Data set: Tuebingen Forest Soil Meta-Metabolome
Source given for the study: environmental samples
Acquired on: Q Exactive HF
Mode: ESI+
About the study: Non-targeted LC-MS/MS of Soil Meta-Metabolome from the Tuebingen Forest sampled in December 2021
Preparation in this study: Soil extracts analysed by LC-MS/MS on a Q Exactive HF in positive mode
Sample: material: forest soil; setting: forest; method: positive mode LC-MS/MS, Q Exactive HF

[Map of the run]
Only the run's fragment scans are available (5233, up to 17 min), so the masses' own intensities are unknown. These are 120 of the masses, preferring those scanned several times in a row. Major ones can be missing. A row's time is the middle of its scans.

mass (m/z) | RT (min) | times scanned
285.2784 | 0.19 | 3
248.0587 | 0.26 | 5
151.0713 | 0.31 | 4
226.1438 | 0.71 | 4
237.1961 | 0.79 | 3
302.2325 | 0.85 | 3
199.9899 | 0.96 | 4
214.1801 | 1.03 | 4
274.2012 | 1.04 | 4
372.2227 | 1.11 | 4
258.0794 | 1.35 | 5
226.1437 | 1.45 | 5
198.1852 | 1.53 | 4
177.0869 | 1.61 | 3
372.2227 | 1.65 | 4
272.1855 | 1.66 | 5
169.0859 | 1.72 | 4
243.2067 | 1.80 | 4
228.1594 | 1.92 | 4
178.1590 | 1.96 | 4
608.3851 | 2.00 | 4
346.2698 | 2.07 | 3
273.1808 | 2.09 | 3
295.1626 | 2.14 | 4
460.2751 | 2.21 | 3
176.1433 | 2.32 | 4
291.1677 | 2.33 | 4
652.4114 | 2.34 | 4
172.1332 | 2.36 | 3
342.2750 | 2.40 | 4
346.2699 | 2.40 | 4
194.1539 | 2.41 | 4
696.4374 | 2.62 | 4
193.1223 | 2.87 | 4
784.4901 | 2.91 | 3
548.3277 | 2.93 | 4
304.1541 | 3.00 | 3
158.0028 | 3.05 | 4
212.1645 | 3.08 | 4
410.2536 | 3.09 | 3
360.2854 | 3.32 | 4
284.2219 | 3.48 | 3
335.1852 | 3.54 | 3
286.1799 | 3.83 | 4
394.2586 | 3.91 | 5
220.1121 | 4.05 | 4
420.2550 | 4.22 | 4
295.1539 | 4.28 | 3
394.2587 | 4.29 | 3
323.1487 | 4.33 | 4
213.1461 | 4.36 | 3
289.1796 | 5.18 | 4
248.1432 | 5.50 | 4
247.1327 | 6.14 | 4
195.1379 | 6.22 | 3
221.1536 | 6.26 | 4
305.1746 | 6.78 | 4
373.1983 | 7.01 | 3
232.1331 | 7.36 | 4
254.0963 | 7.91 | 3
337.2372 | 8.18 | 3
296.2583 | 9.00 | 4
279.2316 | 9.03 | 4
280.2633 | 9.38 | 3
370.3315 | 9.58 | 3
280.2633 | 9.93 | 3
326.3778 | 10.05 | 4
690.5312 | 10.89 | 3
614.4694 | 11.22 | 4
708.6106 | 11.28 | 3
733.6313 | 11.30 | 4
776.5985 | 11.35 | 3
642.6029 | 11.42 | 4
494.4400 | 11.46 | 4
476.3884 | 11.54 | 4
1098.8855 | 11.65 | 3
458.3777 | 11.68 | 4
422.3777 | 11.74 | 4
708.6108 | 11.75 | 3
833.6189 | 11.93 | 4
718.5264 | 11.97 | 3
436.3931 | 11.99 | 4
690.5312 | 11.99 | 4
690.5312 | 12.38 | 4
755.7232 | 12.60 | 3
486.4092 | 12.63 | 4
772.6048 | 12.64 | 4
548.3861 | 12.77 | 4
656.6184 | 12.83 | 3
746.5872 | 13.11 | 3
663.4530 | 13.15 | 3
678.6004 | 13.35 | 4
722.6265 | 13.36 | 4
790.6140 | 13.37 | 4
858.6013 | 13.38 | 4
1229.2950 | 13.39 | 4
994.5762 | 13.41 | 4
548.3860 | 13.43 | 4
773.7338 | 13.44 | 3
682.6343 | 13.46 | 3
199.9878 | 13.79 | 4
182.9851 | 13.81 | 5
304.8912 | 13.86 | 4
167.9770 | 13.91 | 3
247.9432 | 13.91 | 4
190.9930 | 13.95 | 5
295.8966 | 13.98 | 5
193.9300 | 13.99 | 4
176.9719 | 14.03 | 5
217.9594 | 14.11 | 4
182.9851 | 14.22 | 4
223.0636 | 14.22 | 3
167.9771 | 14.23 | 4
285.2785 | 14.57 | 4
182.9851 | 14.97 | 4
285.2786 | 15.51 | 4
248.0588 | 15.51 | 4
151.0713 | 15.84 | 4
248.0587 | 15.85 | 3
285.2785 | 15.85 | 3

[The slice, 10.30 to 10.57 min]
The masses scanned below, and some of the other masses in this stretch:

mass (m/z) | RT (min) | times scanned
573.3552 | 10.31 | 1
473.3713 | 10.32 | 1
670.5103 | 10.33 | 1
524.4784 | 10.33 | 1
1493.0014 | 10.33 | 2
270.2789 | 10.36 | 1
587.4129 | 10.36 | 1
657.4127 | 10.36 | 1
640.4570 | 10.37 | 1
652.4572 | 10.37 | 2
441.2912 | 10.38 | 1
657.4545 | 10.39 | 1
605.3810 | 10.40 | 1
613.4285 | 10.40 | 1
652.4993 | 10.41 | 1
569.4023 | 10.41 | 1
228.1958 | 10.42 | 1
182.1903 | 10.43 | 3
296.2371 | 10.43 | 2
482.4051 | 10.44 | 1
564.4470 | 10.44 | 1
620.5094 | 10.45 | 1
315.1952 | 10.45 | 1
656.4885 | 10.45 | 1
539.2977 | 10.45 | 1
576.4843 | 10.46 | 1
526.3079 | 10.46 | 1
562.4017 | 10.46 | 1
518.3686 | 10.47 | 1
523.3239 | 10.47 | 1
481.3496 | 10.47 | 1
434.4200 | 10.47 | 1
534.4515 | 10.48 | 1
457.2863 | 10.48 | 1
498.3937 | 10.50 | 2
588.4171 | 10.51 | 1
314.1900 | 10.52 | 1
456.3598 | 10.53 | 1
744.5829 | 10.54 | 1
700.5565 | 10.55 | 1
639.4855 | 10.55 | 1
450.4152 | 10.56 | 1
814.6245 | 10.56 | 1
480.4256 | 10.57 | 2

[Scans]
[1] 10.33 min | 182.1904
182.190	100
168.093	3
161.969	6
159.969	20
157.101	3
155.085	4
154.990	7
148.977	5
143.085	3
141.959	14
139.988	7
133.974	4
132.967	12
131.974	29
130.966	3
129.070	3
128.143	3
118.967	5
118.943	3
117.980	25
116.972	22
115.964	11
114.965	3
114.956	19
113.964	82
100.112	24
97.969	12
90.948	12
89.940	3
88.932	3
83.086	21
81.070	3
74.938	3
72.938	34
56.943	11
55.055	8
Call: Ion C12H24N+, likely [M+H]+ of C12H23N; structure open. Some main peaks are unassigned, so the spectrum may be mixed.

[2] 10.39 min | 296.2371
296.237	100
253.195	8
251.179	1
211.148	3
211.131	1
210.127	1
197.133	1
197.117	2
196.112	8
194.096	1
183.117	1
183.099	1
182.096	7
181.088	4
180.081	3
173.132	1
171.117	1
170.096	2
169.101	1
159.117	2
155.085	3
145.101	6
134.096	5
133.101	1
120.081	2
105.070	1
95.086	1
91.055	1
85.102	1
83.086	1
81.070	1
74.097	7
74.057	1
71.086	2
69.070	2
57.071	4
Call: Ion C21H30N+, likely [M+H]+ of C21H29N; structure open.
Peak assignments: 57.071 C4H9+ | 69.070 C5H9+ | 71.086 C5H11+ | 74.097 C4H12N+ | 81.070 C6H9+ | 83.086 C6H11+ | 85.102 C6H13+ | 91.055 C7H7+ | 95.086 C7H11+ | 105.070 C8H9+ | 120.081 C8H10N+ | 134.096 C9H12N+ | 155.085 C12H11+ | 169.101 C13H13+ | 170.096 C12H12N+ | 171.117 C13H15+ | 173.132 C13H17+ | 182.096 C13H12N+ | 183.117 C14H15+ | 196.112 C14H14N+ | 197.133 C15H17+ | 211.148 C16H19+ | 251.179 C19H23+ | 253.195 C19H25+ | 296.237 C21H30N+ precursor
Possible structures for C21H29N [M+H]+ (probability): 14% C=C1CC23CC4C5C6(C)CCCC57C(C2CCCC1C37)N4C6 | 7% C=C1CC23CC4(C)C5C6(C)CCCC57C(C2CC1CC37)N4C6 (in silico) | 4% CC1N=CC23CCC4C(CC=C5C=CCCC54C)C2CCC13 (in silico) | 4% C=C1C=C2CCC34C5CCC(C(C)=N)C5(C)CCC3C24CC1 | 71% something else

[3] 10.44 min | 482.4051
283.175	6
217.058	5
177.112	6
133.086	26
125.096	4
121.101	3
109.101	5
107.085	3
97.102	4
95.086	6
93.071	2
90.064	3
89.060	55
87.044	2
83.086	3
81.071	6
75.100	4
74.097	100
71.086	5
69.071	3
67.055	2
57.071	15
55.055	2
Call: The ion is C25H56NO7+. Likely class: Organooxygen compounds. This scan alone may not settle the call.
Peak assignments: 57.071 C4H9+ | 71.086 C5H11+ | 81.071 C6H9+ | 95.086 C7H11+ | 109.101 C8H13+ | 283.175 C12H27O7+

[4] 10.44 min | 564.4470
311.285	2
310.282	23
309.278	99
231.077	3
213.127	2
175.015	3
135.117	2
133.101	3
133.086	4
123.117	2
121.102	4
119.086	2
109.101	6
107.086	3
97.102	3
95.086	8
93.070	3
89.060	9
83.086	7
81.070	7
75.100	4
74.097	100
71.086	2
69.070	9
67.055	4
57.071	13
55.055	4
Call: The ion is C30H62NO8+.
Peak assignments: 57.071 C4H9+ | 67.055 C5H7+ | 69.070 C5H9+ | 81.070 C6H9+ | 83.086 C6H11+ | 95.086 C7H11+ | 109.101 C8H13+ | 309.278 C20H37O2+

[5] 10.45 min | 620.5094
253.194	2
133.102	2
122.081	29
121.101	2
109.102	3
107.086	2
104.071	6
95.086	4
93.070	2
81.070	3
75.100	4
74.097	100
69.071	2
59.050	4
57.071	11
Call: Ion formula probably C34H70NO8+. This ion alone may not settle the call.
Peak assignments: 57.071 C4H9+ | 59.050 C3H7O+ | 74.097 C4H12N+ | 104.071 C4H10NO2+ | 122.081 C4H12NO3+

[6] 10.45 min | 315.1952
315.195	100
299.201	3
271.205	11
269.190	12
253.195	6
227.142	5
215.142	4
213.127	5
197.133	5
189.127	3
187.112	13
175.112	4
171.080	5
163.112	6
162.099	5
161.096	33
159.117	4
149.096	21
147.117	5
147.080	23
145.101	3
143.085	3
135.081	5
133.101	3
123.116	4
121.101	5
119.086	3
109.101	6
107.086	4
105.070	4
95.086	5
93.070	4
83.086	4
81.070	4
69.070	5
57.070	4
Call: The ion is C20H27O3+.
Peak assignments: 57.070 C4H9+ | 69.070 C5H9+ | 81.070 C6H9+ | 83.086 C6H11+ | 93.070 C7H9+ | 95.086 C7H11+ | 105.070 C8H9+ | 107.086 C8H11+ | 109.101 C8H13+ | 119.086 C9H11+ | 123.116 C9H15+ | 135.081 C9H11O+ | 143.085 C11H11+ | 147.080 C10H11O+ | 149.096 C10H13O+ | 161.096 C11H13O+ | 163.112 C11H15O+ | 171.080 C12H11O+ | 175.112 C12H15O+ | 187.112 C13H15O+ | 189.127 C13H17O+ | 197.133 C15H17+ | 213.127 C15H17O+ | 215.142 C15H19O+ | 253.195 C19H25+ | 269.190 C19H25O+ | 271.205 C19H27O+ | 315.195 C20H27O3+ precursor

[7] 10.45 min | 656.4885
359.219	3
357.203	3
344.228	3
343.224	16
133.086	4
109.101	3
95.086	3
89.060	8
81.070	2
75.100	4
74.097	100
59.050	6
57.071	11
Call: Ion formula probably C40H66NO6+. This ion alone may not settle the call.
Peak assignments: 57.071 C4H9+ | 59.050 C3H7O+ | 74.097 C4H12N+

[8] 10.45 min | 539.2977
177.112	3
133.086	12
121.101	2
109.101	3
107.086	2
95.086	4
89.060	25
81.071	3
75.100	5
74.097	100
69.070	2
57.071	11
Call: The ion is C27H48KO8+. This ion alone may not settle the call. Some main peaks are unassigned, so the spectrum may be mixed.

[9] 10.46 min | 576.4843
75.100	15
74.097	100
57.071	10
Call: Candidate ion formulas, none certain: C32H66NO7+ 0.26. Fragments with one fitting formula: 74.097 C4H12N+.

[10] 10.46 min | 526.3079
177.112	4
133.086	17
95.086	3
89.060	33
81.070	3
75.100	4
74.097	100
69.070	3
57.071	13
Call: Fragments with one fitting formula: 89.060 C4H9O2+, 74.097 C4H12N+.

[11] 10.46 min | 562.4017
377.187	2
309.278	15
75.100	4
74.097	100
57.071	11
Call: Candidate ion formulas, none certain: C33H57NO4P+ 0.23. Fragments with one fitting formula: 74.097 C4H12N+.

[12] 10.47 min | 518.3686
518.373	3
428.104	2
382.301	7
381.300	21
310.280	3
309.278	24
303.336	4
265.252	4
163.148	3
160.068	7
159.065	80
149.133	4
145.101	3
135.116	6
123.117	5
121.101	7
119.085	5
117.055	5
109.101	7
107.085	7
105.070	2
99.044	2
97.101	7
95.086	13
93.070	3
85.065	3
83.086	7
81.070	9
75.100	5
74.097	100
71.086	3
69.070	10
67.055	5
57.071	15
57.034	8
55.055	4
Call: The ion is C27H52NO8+.
Peak assignments: 57.034 C3H5O+ | 57.071 C4H9+ | 67.055 C5H7+ | 69.070 C5H9+ | 81.070 C6H9+ | 83.086 C6H11+ | 95.086 C7H11+ | 97.101 C7H13+ | 107.085 C8H11+ | 109.101 C8H13+ | 117.055 C5H9O3+ | 119.085 C9H11+ | 123.117 C9H15+ | 135.116 C10H15+ | 149.133 C11H17+ | 159.065 C7H11O4+ | 265.252 C18H33O+ | 381.300 C23H41O4+ | 518.373 C27H52NO8+ precursor

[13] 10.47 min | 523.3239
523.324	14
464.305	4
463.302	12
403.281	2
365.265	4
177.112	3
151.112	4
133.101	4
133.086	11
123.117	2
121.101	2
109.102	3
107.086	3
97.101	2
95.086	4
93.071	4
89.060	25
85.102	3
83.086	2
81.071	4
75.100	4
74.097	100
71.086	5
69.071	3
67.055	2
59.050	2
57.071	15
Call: Ion C27H48NaO8+, likely [M+Na]+ of C27H48O8; structure open. Some main peaks are unassigned, so the spectrum may be mixed.

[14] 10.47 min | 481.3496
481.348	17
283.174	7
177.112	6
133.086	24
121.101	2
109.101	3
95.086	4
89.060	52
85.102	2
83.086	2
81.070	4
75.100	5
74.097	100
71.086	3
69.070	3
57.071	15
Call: Fragments with one fitting formula: 89.060 C4H9O2+, 74.097 C4H12N+.

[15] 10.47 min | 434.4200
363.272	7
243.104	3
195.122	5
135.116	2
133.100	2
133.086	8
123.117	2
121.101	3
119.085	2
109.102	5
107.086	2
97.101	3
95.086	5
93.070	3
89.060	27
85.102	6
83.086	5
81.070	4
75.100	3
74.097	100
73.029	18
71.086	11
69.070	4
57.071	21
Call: Fragments with one fitting formula: 109.102 C8H13+, 95.086 C7H11+, 89.060 C4H9O2+, 85.102 C6H13+, 74.097 C4H12N+, 71.086 C5H11+.

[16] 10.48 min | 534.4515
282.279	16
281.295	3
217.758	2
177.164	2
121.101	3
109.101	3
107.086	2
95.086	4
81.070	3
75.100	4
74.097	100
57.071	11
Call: The ion is C33H60NO4+.
Peak assignments: 57.071 C4H9+ | 282.279 C18H36NO+

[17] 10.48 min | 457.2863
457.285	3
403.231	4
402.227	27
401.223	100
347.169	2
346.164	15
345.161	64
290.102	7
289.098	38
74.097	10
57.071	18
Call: Ion formula probably C28H42O3P+.
Peak assignments: 57.071 C4H9+ | 289.098 C16H18O3P+ | 345.161 C20H26O3P+ | 401.223 C24H34O3P+ | 457.285 C28H42O3P+ precursor
Possible structures for C28H41O3P [M+H]+ (probability): 27% CC(C)(C)c1cc(C(C)(C)C)c2op(O)oc3c(C(C)(C)C)cc(C(C)(C)C)cc3c2c1 | 73% something else

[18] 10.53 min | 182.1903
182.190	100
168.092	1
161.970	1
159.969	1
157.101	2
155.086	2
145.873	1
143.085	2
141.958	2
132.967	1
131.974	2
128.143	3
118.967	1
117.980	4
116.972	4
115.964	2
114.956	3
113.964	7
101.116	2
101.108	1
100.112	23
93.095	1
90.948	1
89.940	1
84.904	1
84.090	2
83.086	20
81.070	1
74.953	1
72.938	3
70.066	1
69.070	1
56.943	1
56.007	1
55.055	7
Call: The ion is C12H24N+. Likely class: Organonitrogen compounds.
Peak assignments: 55.055 C4H7+ | 70.066 C4H8N+ | 81.070 C6H9+ | 83.086 C6H11+ | 100.112 C6H14N+ | 128.143 C8H18N+ | 182.190 C12H24N+ precursor

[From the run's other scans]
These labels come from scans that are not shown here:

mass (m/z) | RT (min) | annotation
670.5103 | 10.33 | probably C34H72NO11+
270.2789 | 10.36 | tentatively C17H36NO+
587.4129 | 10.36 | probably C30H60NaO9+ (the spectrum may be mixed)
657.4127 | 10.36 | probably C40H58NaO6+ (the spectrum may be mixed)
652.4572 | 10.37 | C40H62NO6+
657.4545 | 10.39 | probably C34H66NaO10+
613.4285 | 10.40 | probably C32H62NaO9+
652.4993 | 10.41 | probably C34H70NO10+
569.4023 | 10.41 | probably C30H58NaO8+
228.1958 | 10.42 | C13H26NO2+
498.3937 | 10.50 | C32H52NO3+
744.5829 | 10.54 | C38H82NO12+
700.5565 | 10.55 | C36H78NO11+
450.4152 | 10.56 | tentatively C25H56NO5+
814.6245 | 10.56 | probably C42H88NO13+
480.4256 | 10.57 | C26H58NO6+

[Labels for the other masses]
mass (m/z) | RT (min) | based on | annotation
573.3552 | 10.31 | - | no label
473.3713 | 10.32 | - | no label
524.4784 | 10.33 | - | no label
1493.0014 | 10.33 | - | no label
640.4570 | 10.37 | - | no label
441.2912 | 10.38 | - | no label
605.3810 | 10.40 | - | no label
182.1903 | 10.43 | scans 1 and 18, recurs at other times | probably C12H23N [M+H]+ (the spectrum may be mixed) (perhaps background, or a peak's tail)
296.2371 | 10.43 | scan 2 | probably C21H29N [M+H]+
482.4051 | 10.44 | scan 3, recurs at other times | probably C25H56NO7+ (perhaps background, or a peak's tail)
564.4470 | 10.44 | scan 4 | C30H62NO8+
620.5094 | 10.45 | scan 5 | tentatively C34H70NO8+
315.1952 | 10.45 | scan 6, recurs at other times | C20H27O3+ (perhaps background, or a peak's tail)
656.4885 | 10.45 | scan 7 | tentatively C40H66NO6+
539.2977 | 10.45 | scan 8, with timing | probably [M+K]+ of the molecule that gives 523.3239 (C27H48O8)
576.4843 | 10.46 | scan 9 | no label
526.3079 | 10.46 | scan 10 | no label
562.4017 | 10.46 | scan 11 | no label
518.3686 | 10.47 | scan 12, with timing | probably [M+NH4]+ of the molecule that gives 523.3239 (C27H48O8)
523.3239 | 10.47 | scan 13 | probably C27H48O8 [M+Na]+ (the spectrum may be mixed)
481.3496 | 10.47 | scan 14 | no label
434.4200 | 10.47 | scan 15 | no label
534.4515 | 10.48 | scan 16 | C33H60NO4+
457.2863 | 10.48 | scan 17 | tentatively C28H42O3P+
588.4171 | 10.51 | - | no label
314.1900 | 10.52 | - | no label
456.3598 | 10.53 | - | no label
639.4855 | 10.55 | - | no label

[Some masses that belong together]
- At 10.47 min, 3 masses probably come from one molecule, C27H48O8: 523.3239 [M+Na]+, 518.3686 [M+NH4]+ and 539.2977 [M+K]+.